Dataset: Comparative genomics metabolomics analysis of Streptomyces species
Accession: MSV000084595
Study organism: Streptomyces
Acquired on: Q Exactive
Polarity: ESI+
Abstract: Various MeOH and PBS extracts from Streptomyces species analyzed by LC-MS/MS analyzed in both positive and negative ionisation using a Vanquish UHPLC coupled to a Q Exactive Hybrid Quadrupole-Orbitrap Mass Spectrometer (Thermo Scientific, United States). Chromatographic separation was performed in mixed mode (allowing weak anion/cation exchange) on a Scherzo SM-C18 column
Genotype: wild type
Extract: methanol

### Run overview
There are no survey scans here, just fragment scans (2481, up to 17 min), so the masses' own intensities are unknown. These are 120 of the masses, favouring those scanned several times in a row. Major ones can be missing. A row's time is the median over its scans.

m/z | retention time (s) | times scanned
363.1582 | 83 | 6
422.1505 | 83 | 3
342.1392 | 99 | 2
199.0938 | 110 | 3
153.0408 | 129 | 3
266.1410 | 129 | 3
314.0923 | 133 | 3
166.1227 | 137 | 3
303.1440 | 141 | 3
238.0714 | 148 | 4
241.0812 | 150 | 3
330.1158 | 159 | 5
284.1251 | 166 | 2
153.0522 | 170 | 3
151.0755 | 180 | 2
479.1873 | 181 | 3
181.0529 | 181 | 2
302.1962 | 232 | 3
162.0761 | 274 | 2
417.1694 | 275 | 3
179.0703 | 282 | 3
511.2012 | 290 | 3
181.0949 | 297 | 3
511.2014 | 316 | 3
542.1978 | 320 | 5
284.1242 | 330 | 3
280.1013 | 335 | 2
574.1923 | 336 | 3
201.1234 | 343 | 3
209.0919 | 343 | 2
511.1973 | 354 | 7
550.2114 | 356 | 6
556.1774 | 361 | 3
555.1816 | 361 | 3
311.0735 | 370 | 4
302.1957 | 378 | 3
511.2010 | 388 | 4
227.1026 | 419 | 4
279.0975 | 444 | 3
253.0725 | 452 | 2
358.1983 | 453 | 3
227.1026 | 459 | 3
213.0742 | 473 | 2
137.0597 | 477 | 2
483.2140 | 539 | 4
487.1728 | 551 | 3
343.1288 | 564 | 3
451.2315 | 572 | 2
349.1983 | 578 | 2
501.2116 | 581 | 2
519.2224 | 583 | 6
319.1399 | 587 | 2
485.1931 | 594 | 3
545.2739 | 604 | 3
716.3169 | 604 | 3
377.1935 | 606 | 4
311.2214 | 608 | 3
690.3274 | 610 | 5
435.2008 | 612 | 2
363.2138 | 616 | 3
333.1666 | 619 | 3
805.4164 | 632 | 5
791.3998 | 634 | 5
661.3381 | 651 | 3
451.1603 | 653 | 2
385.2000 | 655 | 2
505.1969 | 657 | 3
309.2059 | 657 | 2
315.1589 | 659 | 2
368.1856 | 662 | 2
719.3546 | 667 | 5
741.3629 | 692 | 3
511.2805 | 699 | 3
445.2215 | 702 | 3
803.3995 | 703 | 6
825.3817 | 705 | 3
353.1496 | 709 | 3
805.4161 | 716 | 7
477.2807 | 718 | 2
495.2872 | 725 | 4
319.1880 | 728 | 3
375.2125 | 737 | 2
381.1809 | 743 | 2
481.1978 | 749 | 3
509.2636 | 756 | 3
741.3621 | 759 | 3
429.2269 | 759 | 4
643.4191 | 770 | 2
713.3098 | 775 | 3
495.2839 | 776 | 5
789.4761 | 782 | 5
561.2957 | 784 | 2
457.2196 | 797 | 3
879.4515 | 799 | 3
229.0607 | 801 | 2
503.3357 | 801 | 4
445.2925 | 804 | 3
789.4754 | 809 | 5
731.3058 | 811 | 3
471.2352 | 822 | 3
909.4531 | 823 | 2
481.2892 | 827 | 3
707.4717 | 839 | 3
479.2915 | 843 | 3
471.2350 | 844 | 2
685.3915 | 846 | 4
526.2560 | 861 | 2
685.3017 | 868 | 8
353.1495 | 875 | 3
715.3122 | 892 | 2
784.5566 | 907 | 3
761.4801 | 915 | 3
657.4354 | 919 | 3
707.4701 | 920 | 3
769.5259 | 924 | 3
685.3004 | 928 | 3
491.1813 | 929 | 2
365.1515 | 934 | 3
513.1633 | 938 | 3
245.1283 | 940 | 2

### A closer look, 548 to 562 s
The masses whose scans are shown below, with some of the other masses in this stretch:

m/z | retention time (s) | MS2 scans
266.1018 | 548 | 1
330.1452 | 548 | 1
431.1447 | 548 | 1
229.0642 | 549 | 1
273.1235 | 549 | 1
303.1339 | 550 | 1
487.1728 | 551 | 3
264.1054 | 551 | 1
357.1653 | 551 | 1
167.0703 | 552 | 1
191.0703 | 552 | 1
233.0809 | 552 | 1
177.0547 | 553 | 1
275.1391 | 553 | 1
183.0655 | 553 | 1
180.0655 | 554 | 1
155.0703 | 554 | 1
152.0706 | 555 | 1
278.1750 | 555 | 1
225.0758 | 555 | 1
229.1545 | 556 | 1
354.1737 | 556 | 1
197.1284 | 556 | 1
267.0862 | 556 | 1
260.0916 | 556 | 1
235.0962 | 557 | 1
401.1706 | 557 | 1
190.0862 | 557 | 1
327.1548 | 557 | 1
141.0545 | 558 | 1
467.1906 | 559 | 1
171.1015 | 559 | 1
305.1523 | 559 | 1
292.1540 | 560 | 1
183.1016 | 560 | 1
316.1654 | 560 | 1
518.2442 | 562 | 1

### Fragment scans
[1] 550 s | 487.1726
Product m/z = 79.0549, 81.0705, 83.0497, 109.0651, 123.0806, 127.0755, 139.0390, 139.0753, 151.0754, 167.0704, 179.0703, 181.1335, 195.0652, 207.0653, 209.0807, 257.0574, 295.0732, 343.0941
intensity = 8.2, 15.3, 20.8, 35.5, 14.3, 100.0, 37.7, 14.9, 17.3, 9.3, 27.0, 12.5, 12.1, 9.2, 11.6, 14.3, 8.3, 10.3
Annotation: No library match. No formula scored well. Small ions: 139.0390 C7H7O3+, 127.0755 C7H11O2+, 123.0806 C8H11O+, 109.0651 C7H9O+, 83.0497 C5H7O+, 81.0705 C6H9+.

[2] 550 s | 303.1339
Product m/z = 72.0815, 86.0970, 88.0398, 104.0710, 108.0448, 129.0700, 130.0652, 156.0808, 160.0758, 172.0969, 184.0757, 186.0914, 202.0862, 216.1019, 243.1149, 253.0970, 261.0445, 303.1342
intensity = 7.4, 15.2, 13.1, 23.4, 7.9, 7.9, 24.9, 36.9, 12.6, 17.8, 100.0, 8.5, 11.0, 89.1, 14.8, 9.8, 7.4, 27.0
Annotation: Formula only (level 4): C16H18N2O4, [M+H]+.
Fragment ions:
m/z 303.1342 C16H19N2O4+ precursor
m/z 253.0970 C15H13N2O2+
m/z 216.1019 C13H14NO2+ (loss of C3H5NO2)
m/z 202.0862 C12H12NO2+ (loss of C4H7NO2)
m/z 186.0914 C12H12NO+ (loss of C4H7NO3)
m/z 184.0757 C12H10NO+ (loss of C4H9NO3)
m/z 172.0969 C8H14NO3+ (loss of C8H5NO)
m/z 160.0758 C10H10NO+ (loss of C6H9NO3)
m/z 156.0808 C11H10N+ (loss of C5H9NO4)
m/z 130.0652 C9H8N+ (loss of C7H11NO4)
m/z 129.0700 C10H9+ (loss of C6H10N2O4)
m/z 108.0448 C6H6NO+ (loss of C10H13NO3)
m/z 104.0710 C4H10NO2+ (loss of C12H9NO2)
m/z 88.0398 C3H6NO2+
m/z 86.0970 C5H12N+
m/z 72.0815 C4H10N+

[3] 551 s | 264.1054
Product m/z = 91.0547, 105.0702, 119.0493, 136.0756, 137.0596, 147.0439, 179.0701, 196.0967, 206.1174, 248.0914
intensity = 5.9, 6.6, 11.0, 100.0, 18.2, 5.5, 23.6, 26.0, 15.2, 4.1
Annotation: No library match. Ranked ion formulas (unconfirmed): C14H18NO2S+ 0.79. If right, neutral C14H17NO2S, [M+H]+. Assuming C14H18NO2S+: fragment formulas: 206.1174 C12H16NO2+, 147.0439 C9H7O2+, 137.0596 C8H9O2+, 136.0756 C8H10NO+, 119.0493 C8H7O+, 105.0702 C8H9+, 91.0547 C7H7+.

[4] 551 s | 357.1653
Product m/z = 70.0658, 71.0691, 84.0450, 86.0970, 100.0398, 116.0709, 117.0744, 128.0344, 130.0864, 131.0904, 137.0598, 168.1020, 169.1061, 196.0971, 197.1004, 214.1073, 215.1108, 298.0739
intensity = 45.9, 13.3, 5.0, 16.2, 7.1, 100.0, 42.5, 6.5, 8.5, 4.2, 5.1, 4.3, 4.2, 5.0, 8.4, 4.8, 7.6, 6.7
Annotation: Ion C16H25N2O7+, likely [M+H]+ of C16H24N2O7; structure open. Confidence 0.95.
Fragment ions:
m/z 214.1073 C10H16NO4+ (loss of C6H9NO3)
m/z 196.0971 C10H14NO3+ (loss of C6H11NO4)
m/z 168.1020 C9H14NO2+ (loss of C7H11NO5)
m/z 137.0598 C8H9O2+
m/z 130.0864 C6H12NO2+
m/z 128.0344 C5H6NO3+
m/z 116.0709 C5H10NO2+
m/z 100.0398 C4H6NO2+
m/z 86.0970 C5H12N+
m/z 84.0450 C4H6NO+
m/z 70.0658 C4H8N+

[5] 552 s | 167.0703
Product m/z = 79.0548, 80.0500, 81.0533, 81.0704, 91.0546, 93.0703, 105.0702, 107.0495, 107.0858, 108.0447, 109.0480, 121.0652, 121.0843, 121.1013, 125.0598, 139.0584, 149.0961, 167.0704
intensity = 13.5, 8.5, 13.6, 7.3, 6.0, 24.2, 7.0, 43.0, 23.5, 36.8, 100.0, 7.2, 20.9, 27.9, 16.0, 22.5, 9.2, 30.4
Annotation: Ion C9H11O3+, likely [M+H]+ of C9H10O3; structure open. Some main peaks are unassigned, so the spectrum may be mixed.

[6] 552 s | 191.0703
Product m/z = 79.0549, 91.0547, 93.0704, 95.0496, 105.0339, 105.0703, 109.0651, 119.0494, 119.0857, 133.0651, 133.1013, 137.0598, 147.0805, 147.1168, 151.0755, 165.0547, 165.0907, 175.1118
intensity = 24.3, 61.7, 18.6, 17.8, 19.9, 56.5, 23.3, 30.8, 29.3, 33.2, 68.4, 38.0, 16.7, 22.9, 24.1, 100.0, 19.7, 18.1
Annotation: Composition C11H11O3+; not identified further. Confidence 1.00.
Fragment ions:
m/z 165.0547 C9H9O3+ (loss of C2H2)
m/z 147.0805 C10H11O+ (loss of CO2)
m/z 137.0598 C8H9O2+ (loss of C3H2O)
m/z 133.0651 C9H9O+ (loss of C2H2O2)
m/z 119.0857 C9H11+ (loss of C2O3)
m/z 119.0494 C8H7O+ (loss of C3H4O2)
m/z 109.0651 C7H9O+ (loss of C4H2O2)
m/z 105.0703 C8H9+ (loss of C3H2O3)
m/z 105.0339 C7H5O+ (loss of C4H6O2)
m/z 95.0496 C6H7O+ (loss of C5H4O2)
m/z 93.0704 C7H9+ (loss of C4H2O3)
m/z 91.0547 C7H7+ (loss of C4H4O3)
m/z 79.0549 C6H7+ (loss of C5H4O3)

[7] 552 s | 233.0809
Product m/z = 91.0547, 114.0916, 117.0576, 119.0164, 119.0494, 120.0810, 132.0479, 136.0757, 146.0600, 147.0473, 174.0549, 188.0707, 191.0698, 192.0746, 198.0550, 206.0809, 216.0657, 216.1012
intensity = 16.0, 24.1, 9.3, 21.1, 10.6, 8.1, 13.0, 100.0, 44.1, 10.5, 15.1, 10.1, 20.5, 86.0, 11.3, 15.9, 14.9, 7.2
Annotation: Likely calcium adduct ion: CaC7H17N2O4+. Confidence 0.60.

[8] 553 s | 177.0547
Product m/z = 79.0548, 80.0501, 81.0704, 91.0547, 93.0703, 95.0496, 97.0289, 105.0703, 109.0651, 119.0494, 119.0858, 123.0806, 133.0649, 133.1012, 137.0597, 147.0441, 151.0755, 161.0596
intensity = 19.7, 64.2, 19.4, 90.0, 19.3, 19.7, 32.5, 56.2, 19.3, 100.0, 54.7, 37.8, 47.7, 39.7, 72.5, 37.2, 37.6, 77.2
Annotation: Composition C10H9O3+; not identified further. Confidence 1.00.
Fragment ions:
m/z 147.0441 C9H7O2+ (loss of CH2O)
m/z 133.0649 C9H9O+ (loss of CO2)
m/z 119.0494 C8H7O+ (loss of C2H2O2)
m/z 105.0703 C8H9+ (loss of C2O3)
m/z 97.0289 C5H5O2+ (loss of C5H4O)
m/z 95.0496 C6H7O+ (loss of C4H2O2)
m/z 93.0703 C7H9+ (loss of C3O3)
m/z 91.0547 C7H7+ (loss of C3H2O3)
m/z 79.0548 C6H7+ (loss of C4H2O3)

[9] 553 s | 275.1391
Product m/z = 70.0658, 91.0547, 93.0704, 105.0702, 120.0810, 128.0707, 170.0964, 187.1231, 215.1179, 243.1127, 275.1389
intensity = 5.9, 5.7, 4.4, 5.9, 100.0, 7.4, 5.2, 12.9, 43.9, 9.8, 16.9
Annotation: Ion C15H19N2O3+, likely [M+H]+ of C15H18N2O3; structure open. Confidence 0.84.
Fragment ions:
m/z 275.1389 C15H19N2O3+ precursor
m/z 243.1127 C14H15N2O2+ (loss of CH4O)
m/z 215.1179 C13H15N2O+ (loss of C2H4O2)
m/z 187.1231 C12H15N2+ (loss of C3H4O3)
m/z 170.0964 C12H12N+ (loss of C3H7NO3)
m/z 128.0707 C6H10NO2+ (loss of C9H9NO)
m/z 120.0810 C8H10N+ (loss of C7H9NO3)
m/z 105.0702 C8H9+ (loss of C7H10N2O3)
m/z 93.0704 C7H9+ (loss of C8H10N2O3)
m/z 91.0547 C7H7+ (loss of C8H12N2O3)
m/z 70.0658 C4H8N+
Ranked candidates for C15H18N2O3 [M+H]+:
Gallaecimonamide C, COC12CCCN1C(=O)C(Cc1ccccc1)NC2=O (0.42)
COC1CCC2C(=O)NC(Cc3ccccc3)C(=O)N12 (in silico) (0.05)
COC(=O)C1CCC2NC(Cc3ccccc3)C(=O)N21 (0.05)
something else (0.48)

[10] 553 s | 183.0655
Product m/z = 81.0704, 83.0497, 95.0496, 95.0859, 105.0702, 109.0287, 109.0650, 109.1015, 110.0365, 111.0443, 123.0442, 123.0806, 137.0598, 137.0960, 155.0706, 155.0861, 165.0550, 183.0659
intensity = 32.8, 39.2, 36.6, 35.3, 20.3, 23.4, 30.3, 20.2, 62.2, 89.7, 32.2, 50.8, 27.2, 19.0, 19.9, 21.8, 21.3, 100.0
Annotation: Ion C9H11O4+, likely [M+H]+ of C9H10O4; structure open. Confidence 1.00.
Fragment ions:
m/z 183.0659 C9H11O4+ precursor
m/z 165.0550 C9H9O3+ (loss of H2O)
m/z 155.0706 C8H11O3+ (loss of CO)
m/z 137.0598 C8H9O2+ (loss of CH2O2)
m/z 123.0442 C7H7O2+ (loss of C2H4O2)
m/z 111.0443 C6H7O2+ (loss of C3H4O2)
m/z 110.0365 C6H6O2+•
m/z 109.0650 C7H9O+ (loss of C2H2O3)
m/z 109.0287 C6H5O2+ (loss of C3H6O2)
m/z 105.0702 C8H9+ (loss of CH2O4)
m/z 95.0859 C7H11+ (loss of C2O4)
m/z 95.0496 C6H7O+ (loss of C3H4O3)
m/z 83.0497 C5H7O+ (loss of C4H4O3)
m/z 81.0704 C6H9+ (loss of C3H2O4)
Ranked candidates for C9H10O4 [M+H]+:
Hydroxyphenyllactic acid, O=C(O)C(O)Cc1ccc(O)cc1 (0.16)
(4-hydroxyphenyl) 2-hydroxypropanoate, CC(O)C(=O)Oc1ccc(O)cc1 (0.10)
CC(Oc1ccc(O)cc1)C(=O)O (0.05)
something else (0.69)

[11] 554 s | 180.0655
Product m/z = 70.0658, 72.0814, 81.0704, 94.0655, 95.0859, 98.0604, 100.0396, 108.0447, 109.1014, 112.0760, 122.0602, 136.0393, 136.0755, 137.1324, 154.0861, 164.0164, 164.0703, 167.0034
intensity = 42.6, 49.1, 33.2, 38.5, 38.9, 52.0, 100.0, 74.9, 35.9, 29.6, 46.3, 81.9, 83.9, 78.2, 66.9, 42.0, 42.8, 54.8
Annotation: Composition C9H10NO3+; not identified further. Confidence 0.99.
Fragment ions:
m/z 136.0755 C8H10NO+ (loss of CO2)
m/z 136.0393 C7H6NO2+ (loss of C2H4O)
m/z 122.0602 C7H8NO+ (loss of C2H2O2)
m/z 108.0447 C6H6NO+ (loss of C3H4O2)
m/z 100.0396 C4H6NO2+ (loss of C5H4O)
m/z 98.0604 C5H8NO+ (loss of C4H2O2)
m/z 94.0655 C6H8N+ (loss of C3H2O3)
m/z 81.0704 C6H9+ (loss of C3HNO3)

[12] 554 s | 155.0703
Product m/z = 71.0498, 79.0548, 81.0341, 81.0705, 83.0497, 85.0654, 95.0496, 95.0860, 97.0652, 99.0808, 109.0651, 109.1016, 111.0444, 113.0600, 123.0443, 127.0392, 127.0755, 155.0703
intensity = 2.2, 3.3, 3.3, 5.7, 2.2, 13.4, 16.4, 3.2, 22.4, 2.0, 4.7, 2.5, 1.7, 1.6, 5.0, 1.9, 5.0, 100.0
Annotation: Composition C8H11O3+; not identified further. Confidence 1.00.
Fragment ions:
m/z 155.0703 C8H11O3+ precursor
m/z 127.0755 C7H11O2+ (loss of CO)
m/z 127.0392 C6H7O3+ (loss of C2H4)
m/z 123.0443 C7H7O2+ (loss of CH4O)
m/z 113.0600 C6H9O2+ (loss of C2H2O)
m/z 111.0444 C6H7O2+ (loss of C2H4O)
m/z 109.0651 C7H9O+ (loss of CH2O2)
m/z 99.0808 C6H11O+ (loss of C2O2)
m/z 97.0652 C6H9O+ (loss of C2H2O2)
m/z 95.0496 C6H7O+ (loss of C2H4O2)
m/z 85.0654 C5H9O+ (loss of C3H2O2)
m/z 83.0497 C5H7O+ (loss of C3H4O2)
m/z 81.0705 C6H9+ (loss of C2H2O3)
m/z 81.0341 C5H5O+ (loss of C3H6O2)
m/z 79.0548 C6H7+ (loss of C2H4O3)
m/z 71.0498 C4H7O+ (loss of C4H4O2)

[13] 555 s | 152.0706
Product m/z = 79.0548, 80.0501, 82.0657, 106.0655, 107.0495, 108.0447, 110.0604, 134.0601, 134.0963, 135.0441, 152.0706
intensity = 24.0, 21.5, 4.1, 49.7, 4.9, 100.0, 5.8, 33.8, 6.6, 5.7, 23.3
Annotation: Composition C8H10NO2+; not identified further. Confidence 1.00.
Fragment ions:
m/z 152.0706 C8H10NO2+ precursor
m/z 135.0441 C8H7O2+ (loss of NH3)
m/z 134.0601 C8H8NO+ (loss of H2O)
m/z 110.0604 C6H8NO+ (loss of C2H2O)
m/z 108.0447 C6H6NO+ (loss of C2H4O)
m/z 107.0495 C7H7O+ (loss of CH3NO)
m/z 106.0655 C7H8N+ (loss of CH2O2)
m/z 82.0657 C5H8N+ (loss of C3H2O2)
m/z 80.0501 C5H6N+ (loss of C3H4O2)
m/z 79.0548 C6H7+ (loss of C2H3NO2)
Ranked candidates for C8H11NO3 [M+H-H2O]+:
1-(2-hydroxyethyl)-5-(hydroxymethyl)pyrrole-2-carbaldehyde, O=Cc1ccc(CO)n1CCO (0.40)
something else (0.60)

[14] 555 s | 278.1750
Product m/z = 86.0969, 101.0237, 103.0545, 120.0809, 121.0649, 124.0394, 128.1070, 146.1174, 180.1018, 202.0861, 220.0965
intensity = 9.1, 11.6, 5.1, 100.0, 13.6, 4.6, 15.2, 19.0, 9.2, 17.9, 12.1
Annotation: Ion C16H24NO3+, likely [M+H]+ of C16H23NO3; structure open. Confidence 0.92.
Fragment ions:
m/z 220.0965 C12H14NO3+ (loss of C4H10)
m/z 180.1018 C10H14NO2+ (loss of C6H10O)
m/z 146.1174 C7H16NO2+ (loss of C9H8O)
m/z 128.1070 C7H14NO+ (loss of C9H10O2)
m/z 124.0394 C6H6NO2+ (loss of C10H18O)
m/z 121.0649 C8H9O+ (loss of C8H15NO2)
m/z 120.0809 C8H10N+ (loss of C8H14O3)
m/z 103.0545 C8H7+ (loss of C8H17NO3)
m/z 101.0237 C4H5O3+ (loss of C12H19N)
m/z 86.0969 C5H12N+ (loss of C11H12O3)

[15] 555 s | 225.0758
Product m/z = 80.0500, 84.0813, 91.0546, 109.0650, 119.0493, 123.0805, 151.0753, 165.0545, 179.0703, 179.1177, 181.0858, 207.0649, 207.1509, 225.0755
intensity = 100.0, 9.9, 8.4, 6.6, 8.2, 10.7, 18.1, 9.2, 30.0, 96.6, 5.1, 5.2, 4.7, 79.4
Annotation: Tentative composition C11H13O5+. Some main peaks are unassigned, so the spectrum may be mixed.

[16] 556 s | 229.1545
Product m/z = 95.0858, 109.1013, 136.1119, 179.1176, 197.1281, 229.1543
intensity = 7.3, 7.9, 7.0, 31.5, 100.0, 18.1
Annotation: Ion C11H21N2O3+, likely [M+H]+ of C11H20N2O3; structure open. Confidence 0.99.
Fragment ions:
m/z 229.1543 C11H21N2O3+ precursor
m/z 197.1281 C10H17N2O2+ (loss of CH4O)
m/z 179.1176 C10H15N2O+
m/z 136.1119 C9H14N+ (loss of C2H7NO3)
m/z 109.1013 C8H13+ (loss of C3H8N2O3)
m/z 95.0858 C7H11+ (loss of C4H10N2O3)
Ranked candidates for C11H20N2O3 [M+H]+:
Desthiobiotin methyl ester, COC(=O)CCCCCC1NC(=O)NC1C (0.46)
something else (0.54)

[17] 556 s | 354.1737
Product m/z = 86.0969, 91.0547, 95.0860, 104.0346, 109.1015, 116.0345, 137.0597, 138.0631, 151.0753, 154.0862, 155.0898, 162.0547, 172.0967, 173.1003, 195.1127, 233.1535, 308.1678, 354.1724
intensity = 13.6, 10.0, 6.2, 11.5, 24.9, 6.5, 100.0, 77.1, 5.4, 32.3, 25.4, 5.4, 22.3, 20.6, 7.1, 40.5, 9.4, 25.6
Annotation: Tentative composition C18H28NO4S+. Confidence 0.58.
Fragment ions:
m/z 354.1724 C18H28NO4S+ precursor
m/z 308.1678 C17H26NO2S+ (loss of CH2O2)
m/z 233.1535 C15H21O2+ (loss of C3H7NO2S)
m/z 173.1003 C9H17OS+ (loss of C9H11NO3)
m/z 172.0967 C8H14NO3+ (loss of C10H14OS)
m/z 162.0547 C9H8NO2+ (loss of C9H20O2S)
m/z 155.0898 C9H15S+ (loss of C9H13NO4)
m/z 154.0862 C8H12NO2+
m/z 151.0753 C9H11O2+
m/z 137.0597 C8H9O2+
m/z 116.0345 C4H6NO3+
m/z 109.1015 C8H13+
m/z 104.0346 C3H6NO3+
m/z 95.0860 C7H11+
m/z 91.0547 C7H7+
m/z 86.0969 C5H12N+

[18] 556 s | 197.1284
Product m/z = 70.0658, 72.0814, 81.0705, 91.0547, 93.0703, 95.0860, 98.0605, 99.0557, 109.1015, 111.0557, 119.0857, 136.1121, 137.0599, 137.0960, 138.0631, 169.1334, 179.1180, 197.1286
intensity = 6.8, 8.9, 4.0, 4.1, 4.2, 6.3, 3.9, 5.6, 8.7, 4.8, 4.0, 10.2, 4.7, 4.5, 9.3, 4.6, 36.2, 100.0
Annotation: Composition C10H17N2O2+; not identified further. Possibly formed in the source. Confidence 1.00.
Fragment ions:
m/z 197.1286 C10H17N2O2+ precursor
m/z 179.1180 C10H15N2O+ (loss of H2O)
m/z 169.1334 C9H17N2O+ (loss of CO)
m/z 137.0960 C9H13O+ (loss of CH4N2O)
m/z 137.0599 C8H9O2+ (loss of C2H8N2)
m/z 136.1121 C9H14N+ (loss of CH3NO2)
m/z 119.0857 C9H11+ (loss of CH6N2O2)
m/z 111.0557 C5H7N2O+ (loss of C5H10O)
m/z 109.1015 C8H13+ (loss of C2H4N2O2)
m/z 99.0557 C4H7N2O+ (loss of C6H10O)
m/z 98.0605 C5H8NO+ (loss of C5H9NO)
m/z 95.0860 C7H11+ (loss of C3H6N2O2)
m/z 93.0703 C7H9+ (loss of C3H8N2O2)
m/z 91.0547 C7H7+ (loss of C3H10N2O2)
m/z 81.0705 C6H9+ (loss of C4H8N2O2)
m/z 72.0814 C4H10N+ (loss of C6H7NO2)
m/z 70.0658 C4H8N+ (loss of C6H9NO2)

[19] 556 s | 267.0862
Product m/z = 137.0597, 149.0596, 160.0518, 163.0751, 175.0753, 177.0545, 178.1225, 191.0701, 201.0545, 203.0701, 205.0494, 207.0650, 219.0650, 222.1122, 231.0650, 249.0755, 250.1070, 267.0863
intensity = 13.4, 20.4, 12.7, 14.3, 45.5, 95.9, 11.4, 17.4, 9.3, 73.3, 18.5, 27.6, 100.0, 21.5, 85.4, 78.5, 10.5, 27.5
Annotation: Composition C13H15O6+; not identified further. Confidence 1.00.
Fragment ions:
m/z 267.0863 C13H15O6+ precursor
m/z 249.0755 C13H13O5+ (loss of H2O)
m/z 231.0650 C13H11O4+ (loss of 2 H2O)
m/z 219.0650 C12H11O4+ (loss of CH4O2)
m/z 207.0650 C11H11O4+ (loss of C2H4O2)
m/z 205.0494 C11H9O4+ (loss of C2H6O2)
m/z 203.0701 C12H11O3+ (loss of CH2O2 + H2O)
m/z 201.0545 C12H9O3+
m/z 191.0701 C11H11O3+ (loss of C2H4O3)
m/z 177.0545 C10H9O3+ (loss of C3H6O3)
m/z 175.0753 C11H11O2+ (loss of C2H4O4)
m/z 163.0751 C10H11O2+ (loss of C3H4O4)
m/z 160.0518 C10H8O2+•
m/z 149.0596 C9H9O2+ (loss of C4H6O4)
m/z 137.0597 C8H9O2+ (loss of C5H6O4)

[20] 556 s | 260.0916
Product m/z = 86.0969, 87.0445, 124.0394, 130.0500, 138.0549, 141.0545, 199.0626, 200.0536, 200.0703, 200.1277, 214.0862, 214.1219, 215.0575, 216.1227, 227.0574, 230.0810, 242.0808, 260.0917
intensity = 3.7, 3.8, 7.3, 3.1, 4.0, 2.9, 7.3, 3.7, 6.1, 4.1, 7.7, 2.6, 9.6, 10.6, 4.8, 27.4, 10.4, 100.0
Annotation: Ion C14H14NO4+, likely [M+H]+ of C14H13NO4; structure open. Confidence 0.84.
Fragment ions:
m/z 260.0917 C14H14NO4+ precursor
m/z 242.0808 C14H12NO3+ (loss of H2O)
m/z 230.0810 C13H12NO3+ (loss of CH2O)
m/z 227.0574 C13H9NO3+•
m/z 215.0575 C12H9NO3+•
m/z 214.0862 C13H12NO2+ (loss of CH2O2)
m/z 200.0703 C12H10NO2+ (loss of C2H4O2)
m/z 199.0626 C12H9NO2+•
m/z 141.0545 C7H9O3+ (loss of C7H5NO)
m/z 138.0549 C7H8NO2+ (loss of C7H6O2)
m/z 130.0500 C5H8NO3+ (loss of C9H6O)
m/z 124.0394 C6H6NO2+ (loss of C8H8O2)
m/z 87.0445 C4H7O2+ (loss of C10H7NO2)

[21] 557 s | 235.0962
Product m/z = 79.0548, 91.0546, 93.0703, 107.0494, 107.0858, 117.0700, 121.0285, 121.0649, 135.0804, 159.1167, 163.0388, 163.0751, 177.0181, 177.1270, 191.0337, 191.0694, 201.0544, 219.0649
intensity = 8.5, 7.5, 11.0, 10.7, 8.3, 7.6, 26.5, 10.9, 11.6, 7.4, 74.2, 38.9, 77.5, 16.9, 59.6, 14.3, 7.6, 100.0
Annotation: Ion C13H15O4+, likely [M+H]+ of C13H14O4; structure open. Confidence 0.92.
Fragment ions:
m/z 219.0649 C12H11O4+ (loss of CH4)
m/z 201.0544 C12H9O3+
m/z 191.0337 C10H7O4+ (loss of C3H8)
m/z 177.0181 C9H5O4+ (loss of C4H10)
m/z 163.0751 C10H11O2+ (loss of C3H4O2)
m/z 163.0388 C9H7O3+ (loss of C4H8O)
m/z 135.0804 C9H11O+ (loss of C4H4O3)
m/z 121.0649 C8H9O+ (loss of C5H6O3)
m/z 121.0285 C7H5O2+ (loss of C6H10O2)
m/z 117.0700 C9H9+ (loss of C4H6O4)
m/z 107.0858 C8H11+ (loss of C5H4O4)
m/z 107.0494 C7H7O+ (loss of C6H8O3)
m/z 93.0703 C7H9+ (loss of C6H6O4)
m/z 91.0546 C7H7+ (loss of C6H8O4)
m/z 79.0548 C6H7+ (loss of C7H8O4)

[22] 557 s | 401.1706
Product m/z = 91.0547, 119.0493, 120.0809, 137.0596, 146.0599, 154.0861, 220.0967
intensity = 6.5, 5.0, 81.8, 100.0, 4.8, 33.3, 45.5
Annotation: Ion C21H25N2O6+, likely [M+H]+ of C21H24N2O6; structure open. Confidence 0.80.
Fragment ions:
m/z 220.0967 C12H14NO3+ (loss of C9H11NO3)
m/z 154.0861 C8H12NO2+
m/z 146.0599 C9H8NO+
m/z 137.0596 C8H9O2+
m/z 120.0809 C8H10N+
m/z 119.0493 C8H7O+
m/z 91.0547 C7H7+

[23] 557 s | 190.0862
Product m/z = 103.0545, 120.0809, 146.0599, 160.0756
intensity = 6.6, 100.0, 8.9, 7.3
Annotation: Composition C11H12NO2+; not identified further. Confidence 1.00.
Fragment ions:
m/z 160.0756 C10H10NO+ (loss of CH2O)
m/z 146.0599 C9H8NO+ (loss of C2H4O)
m/z 120.0809 C8H10N+ (loss of C3H2O2)
m/z 103.0545 C8H7+ (loss of C3H5NO2)

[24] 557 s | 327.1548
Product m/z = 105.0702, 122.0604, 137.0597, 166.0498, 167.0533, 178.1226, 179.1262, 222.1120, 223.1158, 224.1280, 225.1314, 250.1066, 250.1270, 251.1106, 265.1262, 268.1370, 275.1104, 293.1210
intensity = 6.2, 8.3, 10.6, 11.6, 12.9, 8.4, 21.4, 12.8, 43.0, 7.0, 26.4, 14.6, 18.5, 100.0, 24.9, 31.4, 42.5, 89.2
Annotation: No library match. No formula scored well. Small ions: 166.0498 C8H8NO3+, 122.0604 C7H8NO+, 105.0702 C8H9+.

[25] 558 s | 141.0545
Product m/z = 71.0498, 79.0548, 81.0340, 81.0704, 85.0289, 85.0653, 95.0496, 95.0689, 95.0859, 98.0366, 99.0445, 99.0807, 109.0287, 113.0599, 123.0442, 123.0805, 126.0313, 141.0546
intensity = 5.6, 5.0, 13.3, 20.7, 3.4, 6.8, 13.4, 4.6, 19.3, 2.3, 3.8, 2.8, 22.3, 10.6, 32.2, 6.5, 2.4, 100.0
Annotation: Composition C7H9O3+; not identified further. Confidence 1.00.
Fragment ions:
m/z 141.0546 C7H9O3+ precursor
m/z 123.0442 C7H7O2+ (loss of H2O)
m/z 113.0599 C6H9O2+ (loss of CO)
m/z 109.0287 C6H5O2+ (loss of CH4O)
m/z 99.0445 C5H7O2+ (loss of C2H2O)
m/z 95.0496 C6H7O+ (loss of CH2O2)
m/z 85.0653 C5H9O+ (loss of C2O2)
m/z 85.0289 C4H5O2+ (loss of C3H4O)
m/z 81.0340 C5H5O+ (loss of C2H4O2)
m/z 79.0548 C6H7+ (loss of CH2O3)
m/z 71.0498 C4H7O+ (loss of C3H2O2)

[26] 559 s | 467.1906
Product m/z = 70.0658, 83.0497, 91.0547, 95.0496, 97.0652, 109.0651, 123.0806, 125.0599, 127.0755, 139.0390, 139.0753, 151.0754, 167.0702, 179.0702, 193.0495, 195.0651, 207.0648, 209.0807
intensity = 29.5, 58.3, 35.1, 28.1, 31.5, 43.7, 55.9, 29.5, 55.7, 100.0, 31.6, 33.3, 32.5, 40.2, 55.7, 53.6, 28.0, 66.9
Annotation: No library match. No formula scored well. Small ions: 139.0390 C7H7O3+, 127.0755 C7H11O2+, 125.0599 C7H9O2+, 123.0806 C8H11O+, 109.0651 C7H9O+, 97.0652 C6H9O+, 95.0496 C6H7O+, 91.0547 C7H7+, 83.0497 C5H7O+. Commonly read as 91.0547 (benzyl or tropylium), though other structures fit.

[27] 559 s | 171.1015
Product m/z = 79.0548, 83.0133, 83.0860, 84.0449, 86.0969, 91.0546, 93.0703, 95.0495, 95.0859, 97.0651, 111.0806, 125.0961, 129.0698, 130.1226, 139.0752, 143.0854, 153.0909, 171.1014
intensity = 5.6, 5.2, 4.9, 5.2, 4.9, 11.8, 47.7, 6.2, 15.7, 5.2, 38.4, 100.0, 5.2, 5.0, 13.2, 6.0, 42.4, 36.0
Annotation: Composition C9H15O3+; not identified further. Confidence 1.00.
Fragment ions:
m/z 171.1014 C9H15O3+ precursor
m/z 153.0909 C9H13O2+ (loss of H2O)
m/z 139.0752 C8H11O2+ (loss of CH4O)
m/z 125.0961 C8H13O+ (loss of CH2O2)
m/z 111.0806 C7H11O+ (loss of C2H4O2)
m/z 97.0651 C6H9O+ (loss of C3H6O2)
m/z 95.0859 C7H11+ (loss of C2H4O3)
m/z 95.0495 C6H7O+ (loss of C3H8O2)
m/z 93.0703 C7H9+ (loss of C2H6O3)
m/z 91.0546 C7H7+
m/z 83.0860 C6H11+ (loss of C3H4O3)
m/z 83.0133 C4H3O2+ (loss of C5H12O)
m/z 79.0548 C6H7+ (loss of C3H8O3)

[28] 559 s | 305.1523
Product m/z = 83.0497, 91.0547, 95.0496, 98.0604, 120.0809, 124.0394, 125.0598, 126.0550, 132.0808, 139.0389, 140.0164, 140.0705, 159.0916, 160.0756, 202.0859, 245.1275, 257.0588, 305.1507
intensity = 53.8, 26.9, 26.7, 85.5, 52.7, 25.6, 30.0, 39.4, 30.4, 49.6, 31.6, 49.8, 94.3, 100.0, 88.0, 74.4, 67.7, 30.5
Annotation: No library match. No formula scored well. Small ions: 159.0916 C10H11N2+, 140.0705 C7H10NO2+, 132.0808 C9H10N+, 126.0550 C6H8NO2+, 125.0598 C7H9O2+, 120.0809 C8H10N+, 98.0604 C5H8NO+, 95.0496 C6H7O+, 91.0547 C7H7+, 83.0497 C5H7O+. Commonly read as 159.0916 (tryptophan immonium), 120.0809 (phenylalanine immonium), 91.0547 (benzyl or tropylium), though other structures fit.

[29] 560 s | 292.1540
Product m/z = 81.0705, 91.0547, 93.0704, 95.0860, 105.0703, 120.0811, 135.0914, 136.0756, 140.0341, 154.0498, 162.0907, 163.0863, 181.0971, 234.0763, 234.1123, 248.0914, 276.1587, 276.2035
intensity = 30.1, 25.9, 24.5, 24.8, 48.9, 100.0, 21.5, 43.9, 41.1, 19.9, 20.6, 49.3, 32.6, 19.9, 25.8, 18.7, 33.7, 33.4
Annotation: Tentative composition C16H22NO4+. Confidence 0.60.
Fragment ions:
m/z 248.0914 C13H14NO4+ (loss of C3H8)
m/z 234.1123 C13H16NO3+ (loss of C3H6O)
m/z 234.0763 C12H12NO4+ (loss of C4H10)
m/z 162.0907 C10H12NO+ (loss of C6H10O3)
m/z 154.0498 C7H8NO3+ (loss of C9H14O)
m/z 140.0341 C6H6NO3+ (loss of C10H16O)
m/z 136.0756 C8H10NO+ (loss of C8H12O3)
m/z 120.0811 C8H10N+ (loss of C8H12O4)
m/z 105.0703 C8H9+ (loss of C8H13NO4)
m/z 95.0860 C7H11+ (loss of C9H11NO4)
m/z 93.0704 C7H9+ (loss of C9H13NO4)
m/z 91.0547 C7H7+
m/z 81.0705 C6H9+

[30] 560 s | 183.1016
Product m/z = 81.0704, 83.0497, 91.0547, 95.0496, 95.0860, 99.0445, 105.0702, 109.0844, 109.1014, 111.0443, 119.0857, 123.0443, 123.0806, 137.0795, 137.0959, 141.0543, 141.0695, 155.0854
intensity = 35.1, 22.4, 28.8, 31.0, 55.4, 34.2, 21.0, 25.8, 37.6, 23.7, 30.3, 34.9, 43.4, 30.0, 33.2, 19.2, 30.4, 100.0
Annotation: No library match. No formula scored well. Losses from the precursor: CH2O2 to 137.0959, C2H4O2 to 123.0806, CH2O2 + H2O to 119.0857, C2H2O3 to 109.1014. Small ions: 137.0959 C9H13O+, 123.0806 C8H11O+, 123.0443 C7H7O2+, 119.0857 C9H11+, 111.0443 C6H7O2+, 109.1014 C8H13+, 105.0702 C8H9+, 99.0445 C5H7O2+, 95.0860 C7H11+, 95.0496 C6H7O+, 91.0547 C7H7+, 83.0497 C5H7O+, 81.0704 C6H9+. Commonly read as 91.0547 (benzyl or tropylium), though other structures fit.

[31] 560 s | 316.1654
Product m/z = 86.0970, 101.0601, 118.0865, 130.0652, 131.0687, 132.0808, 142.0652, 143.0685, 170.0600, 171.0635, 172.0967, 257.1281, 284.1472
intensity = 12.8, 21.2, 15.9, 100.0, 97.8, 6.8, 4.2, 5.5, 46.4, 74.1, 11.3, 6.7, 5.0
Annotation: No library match. No formula scored well. Small ions: 172.0967 C8H14NO3+, 132.0808 C9H10N+, 130.0652 C9H8N+, 118.0865 C5H12NO2+, 101.0601 C5H9O2+, 86.0970 C5H12N+. Commonly read as 130.0652 (indole methylene), though other structures fit.

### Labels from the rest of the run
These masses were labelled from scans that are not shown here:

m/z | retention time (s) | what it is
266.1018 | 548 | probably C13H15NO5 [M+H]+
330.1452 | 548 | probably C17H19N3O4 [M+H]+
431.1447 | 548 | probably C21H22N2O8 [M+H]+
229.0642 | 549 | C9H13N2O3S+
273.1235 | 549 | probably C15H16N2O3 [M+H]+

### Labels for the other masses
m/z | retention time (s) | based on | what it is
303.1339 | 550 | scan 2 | probably C16H18N2O4 [M+H]+
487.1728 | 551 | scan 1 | unlabelled
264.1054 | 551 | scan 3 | unlabelled
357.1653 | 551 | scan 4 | probably C16H24N2O7 [M+H]+
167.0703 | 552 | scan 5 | probably C9H10O3 [M+H]+ (the spectrum may be mixed)
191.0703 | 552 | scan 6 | C11H11O3+
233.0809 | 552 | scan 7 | probably a calcium adduct ion
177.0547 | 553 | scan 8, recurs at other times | C10H9O3+ (perhaps background, or a peak's tail)
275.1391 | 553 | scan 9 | probably C15H18N2O3 [M+H]+
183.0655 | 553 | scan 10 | probably C9H10O4 [M+H]+
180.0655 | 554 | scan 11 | C9H10NO3+
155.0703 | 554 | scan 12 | C8H11O3+
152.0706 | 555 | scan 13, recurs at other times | C8H10NO2+ (perhaps background, or a peak's tail)
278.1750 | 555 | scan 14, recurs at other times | probably C16H23NO3 [M+H]+ (perhaps background, or a peak's tail)
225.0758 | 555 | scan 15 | tentatively C11H13O5+ (the spectrum may be mixed)
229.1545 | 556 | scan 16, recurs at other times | probably C11H20N2O3 [M+H]+ (perhaps background, or a peak's tail)
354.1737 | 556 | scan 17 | tentatively C18H28NO4S+
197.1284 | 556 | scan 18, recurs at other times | C10H17N2O2+ (perhaps background, or a peak's tail)
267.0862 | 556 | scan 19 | C13H15O6+
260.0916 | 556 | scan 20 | probably C14H13NO4 [M+H]+
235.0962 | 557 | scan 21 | probably C13H14O4 [M+H]+
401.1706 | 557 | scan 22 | probably C21H24N2O6 [M+H]+
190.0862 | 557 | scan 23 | C11H12NO2+
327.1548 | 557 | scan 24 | unlabelled
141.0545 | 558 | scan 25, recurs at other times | C7H9O3+ (perhaps background, or a peak's tail)
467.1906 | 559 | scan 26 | unlabelled
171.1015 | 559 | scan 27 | C9H15O3+
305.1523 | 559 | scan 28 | unlabelled
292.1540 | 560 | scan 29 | tentatively C16H22NO4+
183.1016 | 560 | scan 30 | unlabelled
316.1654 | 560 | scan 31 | unlabelled
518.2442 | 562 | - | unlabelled